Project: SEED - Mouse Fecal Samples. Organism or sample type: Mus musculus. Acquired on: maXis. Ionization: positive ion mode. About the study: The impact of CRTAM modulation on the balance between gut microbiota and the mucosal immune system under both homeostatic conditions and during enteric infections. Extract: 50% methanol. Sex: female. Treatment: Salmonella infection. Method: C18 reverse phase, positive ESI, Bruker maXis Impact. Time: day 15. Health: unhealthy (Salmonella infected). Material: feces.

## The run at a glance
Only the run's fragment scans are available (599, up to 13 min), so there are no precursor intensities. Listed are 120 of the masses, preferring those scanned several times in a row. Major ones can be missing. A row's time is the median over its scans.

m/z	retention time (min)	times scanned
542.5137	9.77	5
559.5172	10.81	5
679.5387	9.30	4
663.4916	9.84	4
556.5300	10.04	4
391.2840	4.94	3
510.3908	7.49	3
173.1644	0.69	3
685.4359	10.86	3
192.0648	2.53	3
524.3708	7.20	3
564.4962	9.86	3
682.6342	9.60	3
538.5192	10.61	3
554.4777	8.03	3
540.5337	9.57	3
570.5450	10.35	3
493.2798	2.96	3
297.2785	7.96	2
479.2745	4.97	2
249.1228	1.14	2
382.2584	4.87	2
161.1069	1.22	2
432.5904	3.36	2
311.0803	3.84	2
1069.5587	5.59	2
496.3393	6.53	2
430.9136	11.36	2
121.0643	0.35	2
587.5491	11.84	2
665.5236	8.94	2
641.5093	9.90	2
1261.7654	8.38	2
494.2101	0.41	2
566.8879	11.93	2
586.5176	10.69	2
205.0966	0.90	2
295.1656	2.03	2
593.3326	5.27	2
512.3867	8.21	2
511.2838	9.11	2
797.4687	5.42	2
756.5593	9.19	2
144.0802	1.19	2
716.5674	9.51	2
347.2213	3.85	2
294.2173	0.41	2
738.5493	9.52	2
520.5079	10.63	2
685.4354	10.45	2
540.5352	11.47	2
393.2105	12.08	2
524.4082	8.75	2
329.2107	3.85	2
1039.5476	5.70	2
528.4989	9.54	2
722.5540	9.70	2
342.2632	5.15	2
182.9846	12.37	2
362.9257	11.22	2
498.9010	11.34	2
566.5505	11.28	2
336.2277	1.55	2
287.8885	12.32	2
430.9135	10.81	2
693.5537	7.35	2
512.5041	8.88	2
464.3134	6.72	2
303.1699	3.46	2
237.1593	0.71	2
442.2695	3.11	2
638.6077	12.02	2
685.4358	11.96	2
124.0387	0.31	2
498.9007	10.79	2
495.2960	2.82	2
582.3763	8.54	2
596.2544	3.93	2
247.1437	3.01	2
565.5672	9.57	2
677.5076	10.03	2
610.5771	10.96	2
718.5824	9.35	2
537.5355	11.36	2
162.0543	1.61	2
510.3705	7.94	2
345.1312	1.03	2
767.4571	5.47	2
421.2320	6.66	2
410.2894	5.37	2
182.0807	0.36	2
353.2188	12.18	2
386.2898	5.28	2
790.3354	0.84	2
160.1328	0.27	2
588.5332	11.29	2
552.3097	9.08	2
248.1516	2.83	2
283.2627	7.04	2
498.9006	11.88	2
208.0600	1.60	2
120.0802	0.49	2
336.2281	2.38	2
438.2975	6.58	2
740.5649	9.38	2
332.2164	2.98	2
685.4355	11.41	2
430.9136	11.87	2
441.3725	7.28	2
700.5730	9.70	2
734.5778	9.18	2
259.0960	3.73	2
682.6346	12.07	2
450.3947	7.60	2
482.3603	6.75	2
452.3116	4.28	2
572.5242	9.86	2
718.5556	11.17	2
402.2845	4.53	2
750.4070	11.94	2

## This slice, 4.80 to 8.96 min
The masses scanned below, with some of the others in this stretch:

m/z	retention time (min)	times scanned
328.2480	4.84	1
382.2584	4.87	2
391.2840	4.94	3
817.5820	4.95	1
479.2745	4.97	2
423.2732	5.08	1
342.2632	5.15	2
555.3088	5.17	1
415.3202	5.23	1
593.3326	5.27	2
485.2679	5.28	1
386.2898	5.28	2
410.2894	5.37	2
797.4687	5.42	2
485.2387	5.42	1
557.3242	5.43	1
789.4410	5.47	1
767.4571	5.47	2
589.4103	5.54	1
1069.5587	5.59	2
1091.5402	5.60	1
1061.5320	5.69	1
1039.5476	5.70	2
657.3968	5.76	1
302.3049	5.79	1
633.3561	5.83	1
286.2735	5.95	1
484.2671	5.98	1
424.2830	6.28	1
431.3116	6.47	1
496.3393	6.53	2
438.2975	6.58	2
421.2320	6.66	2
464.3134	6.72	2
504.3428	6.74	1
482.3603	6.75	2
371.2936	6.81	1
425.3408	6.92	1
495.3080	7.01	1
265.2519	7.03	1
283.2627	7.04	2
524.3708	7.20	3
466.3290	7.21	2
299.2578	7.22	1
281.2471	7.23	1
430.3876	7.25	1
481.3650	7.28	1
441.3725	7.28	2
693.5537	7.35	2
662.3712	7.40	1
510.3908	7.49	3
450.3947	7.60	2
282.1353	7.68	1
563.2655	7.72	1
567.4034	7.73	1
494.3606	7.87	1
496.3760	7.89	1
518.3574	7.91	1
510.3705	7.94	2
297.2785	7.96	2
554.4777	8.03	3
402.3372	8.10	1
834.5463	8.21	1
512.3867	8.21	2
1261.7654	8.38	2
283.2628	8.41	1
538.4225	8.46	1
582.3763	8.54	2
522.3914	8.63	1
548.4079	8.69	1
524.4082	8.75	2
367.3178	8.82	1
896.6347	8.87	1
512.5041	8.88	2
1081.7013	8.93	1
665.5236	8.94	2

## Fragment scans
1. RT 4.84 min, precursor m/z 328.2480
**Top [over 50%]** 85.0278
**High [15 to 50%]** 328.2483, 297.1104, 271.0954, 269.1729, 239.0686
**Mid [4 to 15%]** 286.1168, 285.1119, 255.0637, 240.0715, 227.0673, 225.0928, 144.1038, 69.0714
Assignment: Composition C18H34NO4+; not identified further. Confidence 0.93.
Peak formulas, by exact mass:
- 328.2483 precursor
- 269.1729 C15H25O4+ (C3H9N lost)
- 85.0278 C4H5O2+

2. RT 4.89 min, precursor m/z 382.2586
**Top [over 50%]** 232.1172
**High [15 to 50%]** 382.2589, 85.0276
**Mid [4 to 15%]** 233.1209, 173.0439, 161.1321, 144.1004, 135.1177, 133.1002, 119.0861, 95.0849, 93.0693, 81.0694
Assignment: Ion C21H36NO5+, likely [M+H]+ of C21H35NO5; structure open. Confidence 0.77.
Peak formulas, by exact mass:
- 382.2589 precursor
- 232.1172 C10H18NO5+ (C11H18 lost)
- 173.0439 C7H9O5+
- 161.1321 C12H17+
- 144.1004 C7H14NO2+
- 133.1002 C10H13+
- 95.0849 C7H11+
- 93.0693 C7H9+
- 85.0276 C4H5O2+
- 81.0694 C6H9+

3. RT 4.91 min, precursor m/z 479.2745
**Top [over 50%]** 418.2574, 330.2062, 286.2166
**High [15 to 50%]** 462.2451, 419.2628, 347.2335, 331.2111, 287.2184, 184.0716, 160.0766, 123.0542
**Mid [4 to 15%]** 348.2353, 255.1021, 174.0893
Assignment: Composition C25H39N2O7+; not identified further. Confidence 0.92.
Peak formulas, by exact mass:
- 462.2451 C25H36NO7+ (NH3 lost)
- 418.2574 C24H36NO5+ (CH3NO2 lost)
- 330.2062 C20H28NO3+ (C5H11NO4 lost)
- 286.2166 C19H28NO+ (C6H11NO6 lost)
- 255.1021 C19H13N+•
- 123.0542 C6H7N2O+

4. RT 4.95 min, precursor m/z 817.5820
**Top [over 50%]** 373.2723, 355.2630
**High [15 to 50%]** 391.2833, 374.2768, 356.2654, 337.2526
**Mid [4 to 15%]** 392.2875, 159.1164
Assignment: Composition C48H81O10+; not identified further. Confidence 1.00. Class: Steroids and steroid derivatives.
Peak formulas, by exact mass:
- 391.2833 C24H39O4+
- 373.2723 C24H37O3+
- 355.2630 C24H35O2+
- 337.2526 C24H33O+
- 159.1164 C12H15+

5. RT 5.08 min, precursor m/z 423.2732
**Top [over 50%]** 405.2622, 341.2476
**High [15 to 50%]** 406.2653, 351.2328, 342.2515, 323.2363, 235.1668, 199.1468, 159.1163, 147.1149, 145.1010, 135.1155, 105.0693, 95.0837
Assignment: Ion C24H39O6+, likely [M+H]+ of C24H38O6; structure open. Confidence 0.93.
Peak formulas, by exact mass:
- 405.2622 C24H37O5+ (H2O lost)
- 341.2476 C23H33O2+
- 323.2363 C23H31O+
- 199.1468 C15H19+
- 159.1163 C12H15+
- 145.1010 C11H13+
- 135.1155 C10H15+
- 105.0693 C8H9+

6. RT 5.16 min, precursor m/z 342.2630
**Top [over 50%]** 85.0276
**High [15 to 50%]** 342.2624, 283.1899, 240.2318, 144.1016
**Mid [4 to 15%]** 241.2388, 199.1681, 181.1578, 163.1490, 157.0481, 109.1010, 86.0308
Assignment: Level 3: CAR 12:1 | C19H35NO4 | [M+H]+.
Peak formulas, by exact mass:
- 342.2624 precursor
- 283.1899 C16H27O4+ (C3H9N lost)
- 240.2318 C15H30NO+ (C4H6O3 lost)
- 199.1681 C12H23O2+ (C7H13NO2 lost)
- 181.1578 C12H21O+ (C7H15NO3 lost)
- 157.0481 C7H9O4+ (C12H27N lost)
- 144.1016 C7H14NO2+ (C12H22O2 lost)
- 109.1010 C8H13+
- 85.0276 C4H5O2+

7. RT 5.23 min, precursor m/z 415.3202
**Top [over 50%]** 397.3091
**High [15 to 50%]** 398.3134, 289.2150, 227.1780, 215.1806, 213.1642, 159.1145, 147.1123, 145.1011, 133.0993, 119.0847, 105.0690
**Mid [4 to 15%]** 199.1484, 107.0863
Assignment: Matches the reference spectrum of trihydroxycholestanoic acid. Formula C27H46O5, ion [M+H-2H2O]+, structure CC(CCCC(C)C1CCC2C3C(O)CC4CC(O)CCC4(C)C3CC(O)C12C)C(=O)O.
Peak formulas, by exact mass:
- 397.3091 C27H41O2+ (H2O lost)
- 289.2150 C19H29O2+ (C8H14O lost)
- 227.1780 C17H23+ (C10H20O3 lost)
- 145.1011 C11H13+
- 119.0847 C9H11+
- 105.0690 C8H9+

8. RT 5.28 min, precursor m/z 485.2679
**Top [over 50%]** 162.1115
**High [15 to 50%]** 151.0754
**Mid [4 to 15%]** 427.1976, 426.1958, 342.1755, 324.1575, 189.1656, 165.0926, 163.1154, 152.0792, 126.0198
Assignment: Tentative composition C27H42NaO4S+. Another ion of the same compound would help confirm this. Much of the strong signal is not assigned to this ion.

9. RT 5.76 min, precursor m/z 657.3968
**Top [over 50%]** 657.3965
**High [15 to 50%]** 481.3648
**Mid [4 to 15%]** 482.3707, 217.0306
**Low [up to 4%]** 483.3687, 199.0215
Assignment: Ion C36H58NaO9+, likely [M+Na]+ of C36H58O9; structure open. Confidence 0.97.
Peak formulas, by exact mass:
- 657.3965 precursor
- 217.0306 C6H10NaO7+

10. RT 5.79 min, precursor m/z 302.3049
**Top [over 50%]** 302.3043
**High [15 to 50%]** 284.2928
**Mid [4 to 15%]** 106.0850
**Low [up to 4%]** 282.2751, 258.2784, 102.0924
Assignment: Composition C18H40NO2+; not identified further. Confidence 1.00.
Peak formulas, by exact mass:
- 302.3043 precursor
- 284.2928 C18H38NO+ (H2O lost)
- 258.2784 C16H36NO+ (C2H4O lost)

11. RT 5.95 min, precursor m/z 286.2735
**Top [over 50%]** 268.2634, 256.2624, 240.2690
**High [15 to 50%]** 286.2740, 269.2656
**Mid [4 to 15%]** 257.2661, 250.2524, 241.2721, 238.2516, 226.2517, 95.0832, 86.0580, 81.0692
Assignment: Ion C17H36NO2+, likely [M+H]+ of C17H35NO2; structure open. Confidence 0.85.
Peak formulas, by exact mass:
- 286.2740 precursor
- 268.2634 C17H34NO+ (H2O lost)
- 256.2624 C16H34NO+ (CH2O lost)
- 250.2524 C17H32N+ (2 H2O lost)
- 238.2516 C16H32N+ (CH4O2 lost)
- 226.2517 C15H32N+ (C2H4O2 lost)
- 81.0692 C6H9+
Ranked candidates for C17H35NO2 [M+H]+:
- 3-dehydro-15-methylhexadecasphinganine, CC(C)CCCCCCCCCCCC(=O)C(N)CO: 15%
- 2-amino-1-hydroxyheptadecan-3-one, CCCCCCCCCCCCCCC(=O)C(N)CO: 7%
- other: 78%

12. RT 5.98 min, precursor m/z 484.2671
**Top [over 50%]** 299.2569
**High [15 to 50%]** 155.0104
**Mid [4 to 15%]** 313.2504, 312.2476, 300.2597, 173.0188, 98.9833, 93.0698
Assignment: Composition C21H43NO9P+; not identified further. Confidence 1.00. Class: Glycerophospholipids.
Peak formulas, by exact mass:
- 299.2569 C18H35O3+ (C3H8NO6P lost)
- 155.0104 C3H8O5P+
- 98.9833 H4O4P+
- 93.0698 C7H9+

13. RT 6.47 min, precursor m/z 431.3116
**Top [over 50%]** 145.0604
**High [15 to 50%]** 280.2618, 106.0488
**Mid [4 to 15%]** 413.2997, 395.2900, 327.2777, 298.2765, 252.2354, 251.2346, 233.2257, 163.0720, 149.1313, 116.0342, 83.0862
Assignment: Tentatively N-3-hydroxy-13-methyl-hexadecanoyl glycyl-serine, CC(C)CCCCCCCCCCCC(O)CC(=O)NCC(=O)NC(CO)C(=O)O or a related isomer (C22H42N2O6, [M+H]+). Confidence 0.64. Class: Carboxylic acids and derivatives.
Peak formulas, by exact mass:
- 413.2997 C22H41N2O5+ (H2O lost)
- 395.2900 C22H39N2O4+ (2 H2O lost)
- 280.2618 C18H34NO+ (C4H9NO5 lost)
- 233.2257 C17H29+ (C5H14N2O6 lost)
- 149.1313 C11H17+
- 145.0604 C5H9N2O3+
- 116.0342 C4H6NO3+
- 106.0488 C3H8NO3+

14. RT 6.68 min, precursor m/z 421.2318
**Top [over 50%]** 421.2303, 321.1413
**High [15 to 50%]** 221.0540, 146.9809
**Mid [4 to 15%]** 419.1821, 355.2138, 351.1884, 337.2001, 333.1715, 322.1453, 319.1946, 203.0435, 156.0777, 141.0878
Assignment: Tentative: Tri(butoxyethyl)phosphate (C18H39O7P, [M+Na]+), C(C)CCOCCOP(=O)(OCCOCCCC)OCCOCCCC, or a close isomer.
Peak formulas, by exact mass:
- 421.2303 precursor
- 321.1413 C12H27NaO6P+ (C6H12O lost)
- 221.0540 C6H15NaO5P+
- 203.0435 C6H13NaO4P+
- 146.9809 C2H5NaO4P+
- 141.0878 C6H14NaO2+

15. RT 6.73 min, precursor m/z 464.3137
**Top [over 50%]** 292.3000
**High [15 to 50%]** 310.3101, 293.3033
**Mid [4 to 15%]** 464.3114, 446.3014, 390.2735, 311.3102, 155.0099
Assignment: Ion C23H47NO6P+, likely [M+H]+ of C23H46NO6P; structure open. Confidence 0.99. Class: Glycerophospholipids.
Peak formulas, by exact mass:
- 464.3114 precursor
- 446.3014 C23H45NO5P+ (H2O lost)
- 390.2735 C20H41NO4P+ (C3H6O2 lost)
- 310.3101 C20H40NO+ (C3H7O5P lost)
- 292.3000 C20H38N+ (C3H9O6P lost)
- 155.0099 C3H8O5P+
Ranked candidates for C23H46NO6P [M+H]+:
- CCCCCC=CCC=CCCCCCCCCNCCOP(=O)(O)OCC(O)CO (in silico): 14%
- other: 86%

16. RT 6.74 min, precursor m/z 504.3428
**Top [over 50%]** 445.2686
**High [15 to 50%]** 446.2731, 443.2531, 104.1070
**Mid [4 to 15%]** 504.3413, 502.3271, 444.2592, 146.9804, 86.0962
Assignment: Tentatively the lipid LPC O-16:0 (C24H52NO6P, [M+Na]+). Confidence 0.62.
Peak formulas, by exact mass:
- 504.3413 precursor
- 445.2686 C21H43NaO6P+ (C3H9N lost)
- 146.9804 C2H5NaO4P+
- 104.1070 C5H14NO+
- 86.0962 C5H12N+

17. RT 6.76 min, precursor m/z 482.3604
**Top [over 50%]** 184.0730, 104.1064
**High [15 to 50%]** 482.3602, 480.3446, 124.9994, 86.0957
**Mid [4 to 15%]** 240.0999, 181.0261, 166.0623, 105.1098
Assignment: Comes out with scan 16, and the two masses fit one molecule, C24H52NO6P, as [M+Na]+ there and [M+H]+ here. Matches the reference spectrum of LPC O-16:0: C24H52NO6P, ion [M+H]+.
Peak formulas, by exact mass:
- 482.3602 precursor
- 184.0730 C5H15NO4P+
- 166.0623 C5H13NO3P+
- 124.9994 C2H6O4P+
- 104.1064 C5H14NO+
- 86.0957 C5H12N+

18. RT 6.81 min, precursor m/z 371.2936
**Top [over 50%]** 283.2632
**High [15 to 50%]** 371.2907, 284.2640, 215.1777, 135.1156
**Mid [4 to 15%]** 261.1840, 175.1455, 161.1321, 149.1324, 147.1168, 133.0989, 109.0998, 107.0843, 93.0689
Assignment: Composition C25H39O2+; not identified further. Confidence 0.98.
Peak formulas, by exact mass:
- 371.2907 precursor
- 283.2632 C18H35O2+ (C7H4 lost)
- 261.1840 C17H25O2+ (C8H14 lost)
- 215.1777 C16H23+ (C9H16O2 lost)
- 161.1321 C12H17+
- 149.1324 C11H17+
- 147.1168 C11H15+
- 135.1156 C10H15+
- 109.0998 C8H13+
- 107.0843 C8H11+
- 93.0689 C7H9+

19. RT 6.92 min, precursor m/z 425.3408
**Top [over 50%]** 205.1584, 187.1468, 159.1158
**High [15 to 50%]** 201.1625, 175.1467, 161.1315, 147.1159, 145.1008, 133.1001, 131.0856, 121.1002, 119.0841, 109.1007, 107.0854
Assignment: Composition C29H45O2+; not identified further. Confidence 1.00.
Peak formulas, by exact mass:
- 205.1584 C14H21O+
- 201.1625 C15H21+
- 187.1468 C14H19+
- 175.1467 C13H19+
- 161.1315 C12H17+
- 159.1158 C12H15+
- 147.1159 C11H15+
- 145.1008 C11H13+
- 133.1001 C10H13+
- 131.0856 C10H11+
- 121.1002 C9H13+
- 119.0841 C9H11+
- 109.1007 C8H13+
- 107.0854 C8H11+

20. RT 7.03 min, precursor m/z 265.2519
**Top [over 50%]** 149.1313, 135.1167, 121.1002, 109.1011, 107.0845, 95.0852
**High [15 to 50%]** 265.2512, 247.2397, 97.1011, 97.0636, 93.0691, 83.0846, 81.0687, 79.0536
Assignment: Composition C18H33O+; not identified further. Confidence 1.00.
Peak formulas, by exact mass:
- 265.2512 precursor
- 149.1313 C11H17+ (C7H16O lost)
- 135.1167 C10H15+ (C8H18O lost)
- 121.1002 C9H13+ (C9H20O lost)
- 109.1011 C8H13+ (C10H20O lost)
- 107.0845 C8H11+ (C10H22O lost)
- 97.1011 C7H13+ (C11H20O lost)
- 97.0636 C6H9O+ (C12H24 lost)
- 95.0852 C7H11+ (C11H22O lost)
- 93.0691 C7H9+ (C11H24O lost)
- 83.0846 C6H11+ (C12H22O lost)
- 81.0687 C6H9+ (C12H24O lost)
- 79.0536 C6H7+ (C12H26O lost)

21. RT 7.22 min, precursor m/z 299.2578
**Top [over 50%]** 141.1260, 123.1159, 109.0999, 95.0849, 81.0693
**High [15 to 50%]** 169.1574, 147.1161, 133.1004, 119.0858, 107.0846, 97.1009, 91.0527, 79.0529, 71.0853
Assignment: Ion C18H35O3+, likely [M+H]+ of C18H34O3; structure open. Confidence 0.98. Class: Fatty Acyls.
Peak formulas, by exact mass:
- 169.1574 C11H21O+ (C7H14O2 lost)
- 147.1161 C11H15+
- 141.1260 C9H17O+ (C9H18O2 lost)
- 133.1004 C10H13+
- 123.1159 C9H15+ (C9H20O3 lost)
- 119.0858 C9H11+
- 109.0999 C8H13+ (C10H22O3 lost)
- 107.0846 C8H11+
- 97.1009 C7H13+
- 95.0849 C7H11+
- 81.0693 C6H9+
- 71.0853 C5H11+
Ranked candidates for C18H34O3 [M+H]+:
- 10-Oxooctadecanoic acid, CCCCCCCCC(=O)CCCCCCCCC(=O)O: 61%
- other: 39%

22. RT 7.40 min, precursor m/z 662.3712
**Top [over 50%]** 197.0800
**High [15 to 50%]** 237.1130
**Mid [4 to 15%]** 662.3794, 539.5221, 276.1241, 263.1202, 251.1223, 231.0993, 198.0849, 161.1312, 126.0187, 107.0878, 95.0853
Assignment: Tentative composition C36H56NO8S+. Confidence 0.71.
Peak formulas, by exact mass:
- 276.1241 C12H22NO4S+
- 237.1130 C16H15NO+•
- 197.0800 C10H13O4+
- 161.1312 C12H17+
- 126.0187 C5H4NO3+
- 95.0853 C7H11+
Ranked candidates for C36H55NO8S [M+H]+:
- COc1c(O)c(C)c(CC=C(C)CCC=C(C)CCC=C(C)CCC=C(C)CCC=C(C)C(=O)NCCS(=O)(=O)O)c(O)c1OC (in silico): 11%
- other: 89%

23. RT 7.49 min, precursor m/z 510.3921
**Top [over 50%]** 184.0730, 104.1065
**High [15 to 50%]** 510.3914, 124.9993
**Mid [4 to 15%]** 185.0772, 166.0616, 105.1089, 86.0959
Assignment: Lipid LPC O-18:0 (C26H56NO6P, [M+H]+), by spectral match. Branching and the place of the chain on the backbone are not determined.
Peak formulas, by exact mass:
- 510.3914 precursor
- 184.0730 C5H15NO4P+
- 166.0616 C5H13NO3P+
- 124.9993 C2H6O4P+
- 104.1065 C5H14NO+
- 86.0959 C5H12N+

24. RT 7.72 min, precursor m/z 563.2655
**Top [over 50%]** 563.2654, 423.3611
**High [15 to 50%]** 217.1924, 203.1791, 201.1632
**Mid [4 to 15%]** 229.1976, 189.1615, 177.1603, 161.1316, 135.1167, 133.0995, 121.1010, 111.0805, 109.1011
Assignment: Small ions: 161.1316 C12H17+, 135.1167 C10H15+, 121.1010 C9H13+, 111.0805 C7H11O+, 109.1011 C8H13+.

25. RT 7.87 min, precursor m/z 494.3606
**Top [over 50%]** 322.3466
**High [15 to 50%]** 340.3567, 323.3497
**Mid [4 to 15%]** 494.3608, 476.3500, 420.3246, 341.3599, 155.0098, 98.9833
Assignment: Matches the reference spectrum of LPE O-20:1: C25H52NO6P, ion [M+H]+. The chain is known only by its carbons and double bonds.
Peak formulas, by exact mass:
- 494.3608 precursor
- 476.3500 C25H51NO5P+ (H2O lost)
- 340.3567 C22H46NO+ (C3H7O5P lost)
- 322.3466 C22H44N+ (C3H9O6P lost)
- 155.0098 C3H8O5P+

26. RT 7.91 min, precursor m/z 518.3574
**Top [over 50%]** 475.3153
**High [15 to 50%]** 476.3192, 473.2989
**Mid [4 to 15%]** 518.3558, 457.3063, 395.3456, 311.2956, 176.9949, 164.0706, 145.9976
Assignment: Likely the lipid LPE O-20:0 (C25H54NO6P, [M+Na]+). Confidence 0.74.
Peak formulas, by exact mass:
- 518.3558 precursor
- 475.3153 C23H49NaO6P+ (C2H5N lost)
- 473.2989 C23H47NaO6P+ (C2H7N lost)
- 164.0706 C9H10NO2+
- 145.9976 C2H6NNaO3P+

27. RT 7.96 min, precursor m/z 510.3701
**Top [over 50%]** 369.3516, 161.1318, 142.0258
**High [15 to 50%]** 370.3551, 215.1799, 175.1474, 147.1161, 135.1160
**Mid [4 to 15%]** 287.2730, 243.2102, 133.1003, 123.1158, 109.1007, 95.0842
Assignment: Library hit: CC(C)CCCC(C)C1CCC2C3CC=C4CC(OP(=O)(O)OCCN)CCC4(C)C3CCC12C; C29H52NO4P; [M+H]+.
Peak formulas, by exact mass:
- 369.3516 C27H45+ (C2H8NO4P lost)
- 287.2730 C21H35+
- 243.2102 C18H27+
- 175.1474 C13H19+
- 161.1318 C12H17+
- 147.1161 C11H15+
- 142.0258 C2H9NO4P+
- 135.1160 C10H15+
- 133.1003 C10H13+
- 123.1158 C9H15+
- 109.1007 C8H13+
- 95.0842 C7H11+

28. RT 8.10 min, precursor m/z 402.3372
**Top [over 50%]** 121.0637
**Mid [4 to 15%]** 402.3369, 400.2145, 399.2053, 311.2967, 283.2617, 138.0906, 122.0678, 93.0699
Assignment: Ion C26H44NO2+, likely [M+H]+ of C26H43NO2; structure open. Confidence 0.90. Class: Phenols.
Peak formulas, by exact mass:
- 402.3369 precursor
- 283.2617 C18H35O2+ (C8H9N lost)
- 138.0906 C8H12NO+
- 121.0637 C8H9O+
- 93.0699 C7H9+

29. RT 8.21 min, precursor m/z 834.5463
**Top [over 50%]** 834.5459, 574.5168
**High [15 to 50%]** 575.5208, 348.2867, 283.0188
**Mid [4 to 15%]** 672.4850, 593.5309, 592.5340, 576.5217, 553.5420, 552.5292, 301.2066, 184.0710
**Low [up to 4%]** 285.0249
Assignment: Likely the lipid PI-Cer 35:0;O3 (C41H82NO12P, [M+Na]+). Another ion of the same compound would help confirm this. Confidence 0.79.

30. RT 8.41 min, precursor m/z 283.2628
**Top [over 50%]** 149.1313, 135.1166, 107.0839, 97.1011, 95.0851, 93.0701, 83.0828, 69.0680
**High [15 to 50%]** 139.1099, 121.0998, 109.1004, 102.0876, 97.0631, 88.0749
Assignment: Ion C18H35O2+, likely [M+H]+ of C18H34O2; structure open. This scan alone may not settle the call. Confidence 0.81.
Peak formulas, by exact mass:
- 149.1313 C11H17+
- 135.1166 C10H15+
- 121.0998 C9H13+
- 109.1004 C8H13+ (C10H22O2 lost)
- 97.1011 C7H13+ (C11H22O2 lost)
- 95.0851 C7H11+ (C11H24O2 lost)
- 93.0701 C7H9+

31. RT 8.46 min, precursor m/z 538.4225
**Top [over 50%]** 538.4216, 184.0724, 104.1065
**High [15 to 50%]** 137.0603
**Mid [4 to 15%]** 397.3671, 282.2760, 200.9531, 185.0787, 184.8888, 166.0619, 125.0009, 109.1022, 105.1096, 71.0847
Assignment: Tentative composition C28H61NO6P+. This spectrum alone may not be enough to confirm it. Confidence 0.58.
Peak formulas, by exact mass:
- 538.4216 precursor
- 397.3671 C25H49O3+
- 184.0724 C5H15NO4P+
- 166.0619 C5H13NO3P+
- 104.1065 C5H14NO+
- 71.0847 C5H11+

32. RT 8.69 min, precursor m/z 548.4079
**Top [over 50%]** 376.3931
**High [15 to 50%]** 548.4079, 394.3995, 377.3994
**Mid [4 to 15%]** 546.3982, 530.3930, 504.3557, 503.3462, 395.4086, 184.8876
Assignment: Likely the lipid LPE O-24:2 (C29H58NO6P, [M+H]+). Confidence 0.79.
Peak formulas, by exact mass:
- 548.4079 precursor
- 530.3930 C29H57NO5P+ (H2O lost)
- 503.3462 C27H52O6P+ (C2H7N lost)
- 376.3931 C26H50N+ (C3H9O6P lost)

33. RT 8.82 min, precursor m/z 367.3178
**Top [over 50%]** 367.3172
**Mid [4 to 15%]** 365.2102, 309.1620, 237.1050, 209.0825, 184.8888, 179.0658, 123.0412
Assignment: Tentative composition C21H44NaO3+.

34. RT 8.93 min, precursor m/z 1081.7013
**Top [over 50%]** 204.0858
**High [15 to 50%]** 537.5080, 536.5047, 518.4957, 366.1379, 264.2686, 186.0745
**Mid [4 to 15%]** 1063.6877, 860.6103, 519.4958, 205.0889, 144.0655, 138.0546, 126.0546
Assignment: Ion C54H101N2O19+, likely [M+H]+ of C54H100N2O19; structure open. Confidence 0.80. Class: Sphingolipids.
Peak formulas, by exact mass:
- 1063.6877 C54H99N2O18+ (H2O lost)
- 366.1379 C14H24NO10+
- 264.2686 C18H34N+
- 204.0858 C8H14NO5+
- 186.0745 C8H12NO4+
- 144.0655 C6H10NO3+
- 138.0546 C7H8NO2+
- 126.0546 C6H8NO2+
Ranked candidates for C54H100N2O19 [M+H]+:
- CCCCCCCCCCCCCC=CC(O)C(COC1OC(CO)C(OC2OC(CO)C(OC3OC(CO)C(O)C(O)C3NC(C)=O)C(O)C2O)C(O)C1O)NC(=O)C(O)CCCCCCCCCCCCCC (in silico): 9%
- GA2 t18:0/16:1, CCCCCCC=CCCCCCCCC(=O)NC(COC1OC(CO)C(OC2OC(CO)C(OC3OC(CO)C(O)C(O)C3NC(C)=O)C(O)C2O)C(O)C1O)C(O)C(O)CCCCCCCCCCCCCC: 5%
- other: 86%

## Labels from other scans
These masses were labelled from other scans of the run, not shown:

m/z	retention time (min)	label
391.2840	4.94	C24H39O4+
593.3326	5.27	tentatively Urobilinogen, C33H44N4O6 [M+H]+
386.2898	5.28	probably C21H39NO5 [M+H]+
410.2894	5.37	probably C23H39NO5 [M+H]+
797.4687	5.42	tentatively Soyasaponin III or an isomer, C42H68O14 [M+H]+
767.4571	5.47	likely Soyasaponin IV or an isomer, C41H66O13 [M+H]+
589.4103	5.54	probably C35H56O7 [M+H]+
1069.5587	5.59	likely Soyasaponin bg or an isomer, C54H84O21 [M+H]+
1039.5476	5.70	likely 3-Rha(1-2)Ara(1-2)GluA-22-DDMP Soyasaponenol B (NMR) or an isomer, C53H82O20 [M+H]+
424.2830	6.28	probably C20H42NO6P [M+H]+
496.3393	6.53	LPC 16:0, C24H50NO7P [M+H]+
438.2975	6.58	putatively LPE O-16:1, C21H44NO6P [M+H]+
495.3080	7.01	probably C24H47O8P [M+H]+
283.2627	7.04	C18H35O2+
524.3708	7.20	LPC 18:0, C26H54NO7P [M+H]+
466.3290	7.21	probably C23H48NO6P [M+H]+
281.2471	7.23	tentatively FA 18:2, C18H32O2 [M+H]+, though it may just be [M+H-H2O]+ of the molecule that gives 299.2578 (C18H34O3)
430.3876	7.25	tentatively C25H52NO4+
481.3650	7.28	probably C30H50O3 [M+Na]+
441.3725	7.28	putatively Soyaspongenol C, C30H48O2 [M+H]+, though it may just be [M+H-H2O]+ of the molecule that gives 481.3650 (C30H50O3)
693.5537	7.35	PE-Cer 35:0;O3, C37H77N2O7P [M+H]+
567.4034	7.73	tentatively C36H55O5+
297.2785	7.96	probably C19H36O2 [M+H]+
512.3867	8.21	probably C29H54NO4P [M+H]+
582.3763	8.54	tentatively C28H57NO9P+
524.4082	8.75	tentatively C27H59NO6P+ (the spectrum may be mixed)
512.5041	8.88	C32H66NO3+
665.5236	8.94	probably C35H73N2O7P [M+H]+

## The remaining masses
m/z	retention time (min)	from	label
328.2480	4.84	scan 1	C18H34NO4+
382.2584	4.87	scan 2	probably C21H35NO5 [M+H]+
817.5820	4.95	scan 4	C48H81O10+
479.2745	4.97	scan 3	C25H39N2O7+
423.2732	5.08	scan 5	probably C24H38O6 [M+H]+
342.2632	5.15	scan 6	CAR 12:1, C19H35NO4 [M+H]+
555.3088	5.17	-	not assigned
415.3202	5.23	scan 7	putatively trihydroxycholestanoic acid, C27H46O5 [M+H-2H2O]+
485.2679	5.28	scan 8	tentatively C27H42NaO4S+ (the spectrum may be mixed)
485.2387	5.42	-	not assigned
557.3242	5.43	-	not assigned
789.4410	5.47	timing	probably [M+Na]+ of the molecule that gives 767.4571 (likely Soyasaponin IV or an isomer)
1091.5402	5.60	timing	probably [M+Na]+ of the molecule that gives 1069.5587 (likely Soyasaponin bg or an isomer)
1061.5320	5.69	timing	probably [M+Na]+ of the molecule that gives 1039.5476 (C53H82O20)
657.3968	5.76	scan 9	probably C36H58O9 [M+Na]+
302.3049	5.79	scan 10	C18H40NO2+
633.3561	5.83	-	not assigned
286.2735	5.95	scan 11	probably C17H35NO2 [M+H]+
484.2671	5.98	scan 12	C21H43NO9P+
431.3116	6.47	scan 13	tentatively N-3-hydroxy-13-methyl-hexadecanoyl glycyl-serine or an isomer, C22H42N2O6 [M+H]+
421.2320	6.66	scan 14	tentatively Tri(butoxyethyl)phosphate or an isomer, C18H39O7P [M+Na]+, usually a lab contaminant
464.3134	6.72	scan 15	probably C23H46NO6P [M+H]+
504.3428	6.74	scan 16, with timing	probably [M+Na]+ of the molecule that gives 482.3603 (putatively LPC O-16:0)
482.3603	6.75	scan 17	putatively LPC O-16:0, C24H52NO6P [M+H]+
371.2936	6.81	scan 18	C25H39O2+
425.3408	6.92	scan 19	C29H45O2+
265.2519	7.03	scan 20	C18H33O+
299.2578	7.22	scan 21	probably C18H34O3 [M+H]+
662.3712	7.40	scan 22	tentatively C36H56NO8S+
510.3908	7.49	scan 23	putatively LPC O-18:0, C26H56NO6P [M+H]+
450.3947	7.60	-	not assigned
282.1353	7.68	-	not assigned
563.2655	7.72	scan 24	not assigned
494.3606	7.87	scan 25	putatively LPE O-20:1, C25H52NO6P [M+H]+
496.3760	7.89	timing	probably [M+H]+ of the molecule that gives 518.3574 (likely LPE O-20:0)
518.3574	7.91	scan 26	likely LPE O-20:0, C25H54NO6P [M+Na]+
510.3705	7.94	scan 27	putatively CC(C)CCCC(C)C1CCC2C3CC=C4CC(OP(=O)(O)OCCN)CCC4(C)C3CCC12C, C29H52NO4P [M+H]+
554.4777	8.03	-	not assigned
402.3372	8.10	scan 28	probably C26H43NO2 [M+H]+
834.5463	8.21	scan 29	likely PI-Cer 35:0;O3, C41H82NO12P [M+Na]+
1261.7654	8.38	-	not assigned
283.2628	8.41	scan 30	probably C18H34O2 [M+H]+
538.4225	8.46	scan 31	tentatively C28H61NO6P+
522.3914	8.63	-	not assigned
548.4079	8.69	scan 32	likely LPE O-24:2, C29H58NO6P [M+H]+
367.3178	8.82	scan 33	tentatively C21H44NaO3+
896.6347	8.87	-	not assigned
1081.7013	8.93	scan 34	probably C54H100N2O19 [M+H]+

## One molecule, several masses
- At 5.47 min, 2 masses probably come from one molecule, likely Soyasaponin IV or an isomer (C41H66O13): 767.4571 [M+H]+ and 789.4410 [M+Na]+.
- At 5.59 min, 2 masses probably come from one molecule, likely Soyasaponin bg or an isomer (C54H84O21): 1069.5587 [M+H]+ and 1091.5402 [M+Na]+.
- At 5.70 min, 2 masses probably come from one molecule, likely 3-Rha(1-2)Ara(1-2)GluA-22-DDMP Soyasaponenol B (NMR) or an isomer (C53H82O20): 1039.5476 [M+H]+ and 1061.5320 [M+Na]+.
- At 6.75 min, 2 masses probably come from one molecule, putatively LPC O-16:0 (C24H52NO6P): 482.3603 [M+H]+ and 504.3428 [M+Na]+.
- At 7.91 min, 2 masses probably come from one molecule, likely LPE O-20:0 (C25H54NO6P): 518.3574 [M+Na]+ and 496.3760 [M+H]+.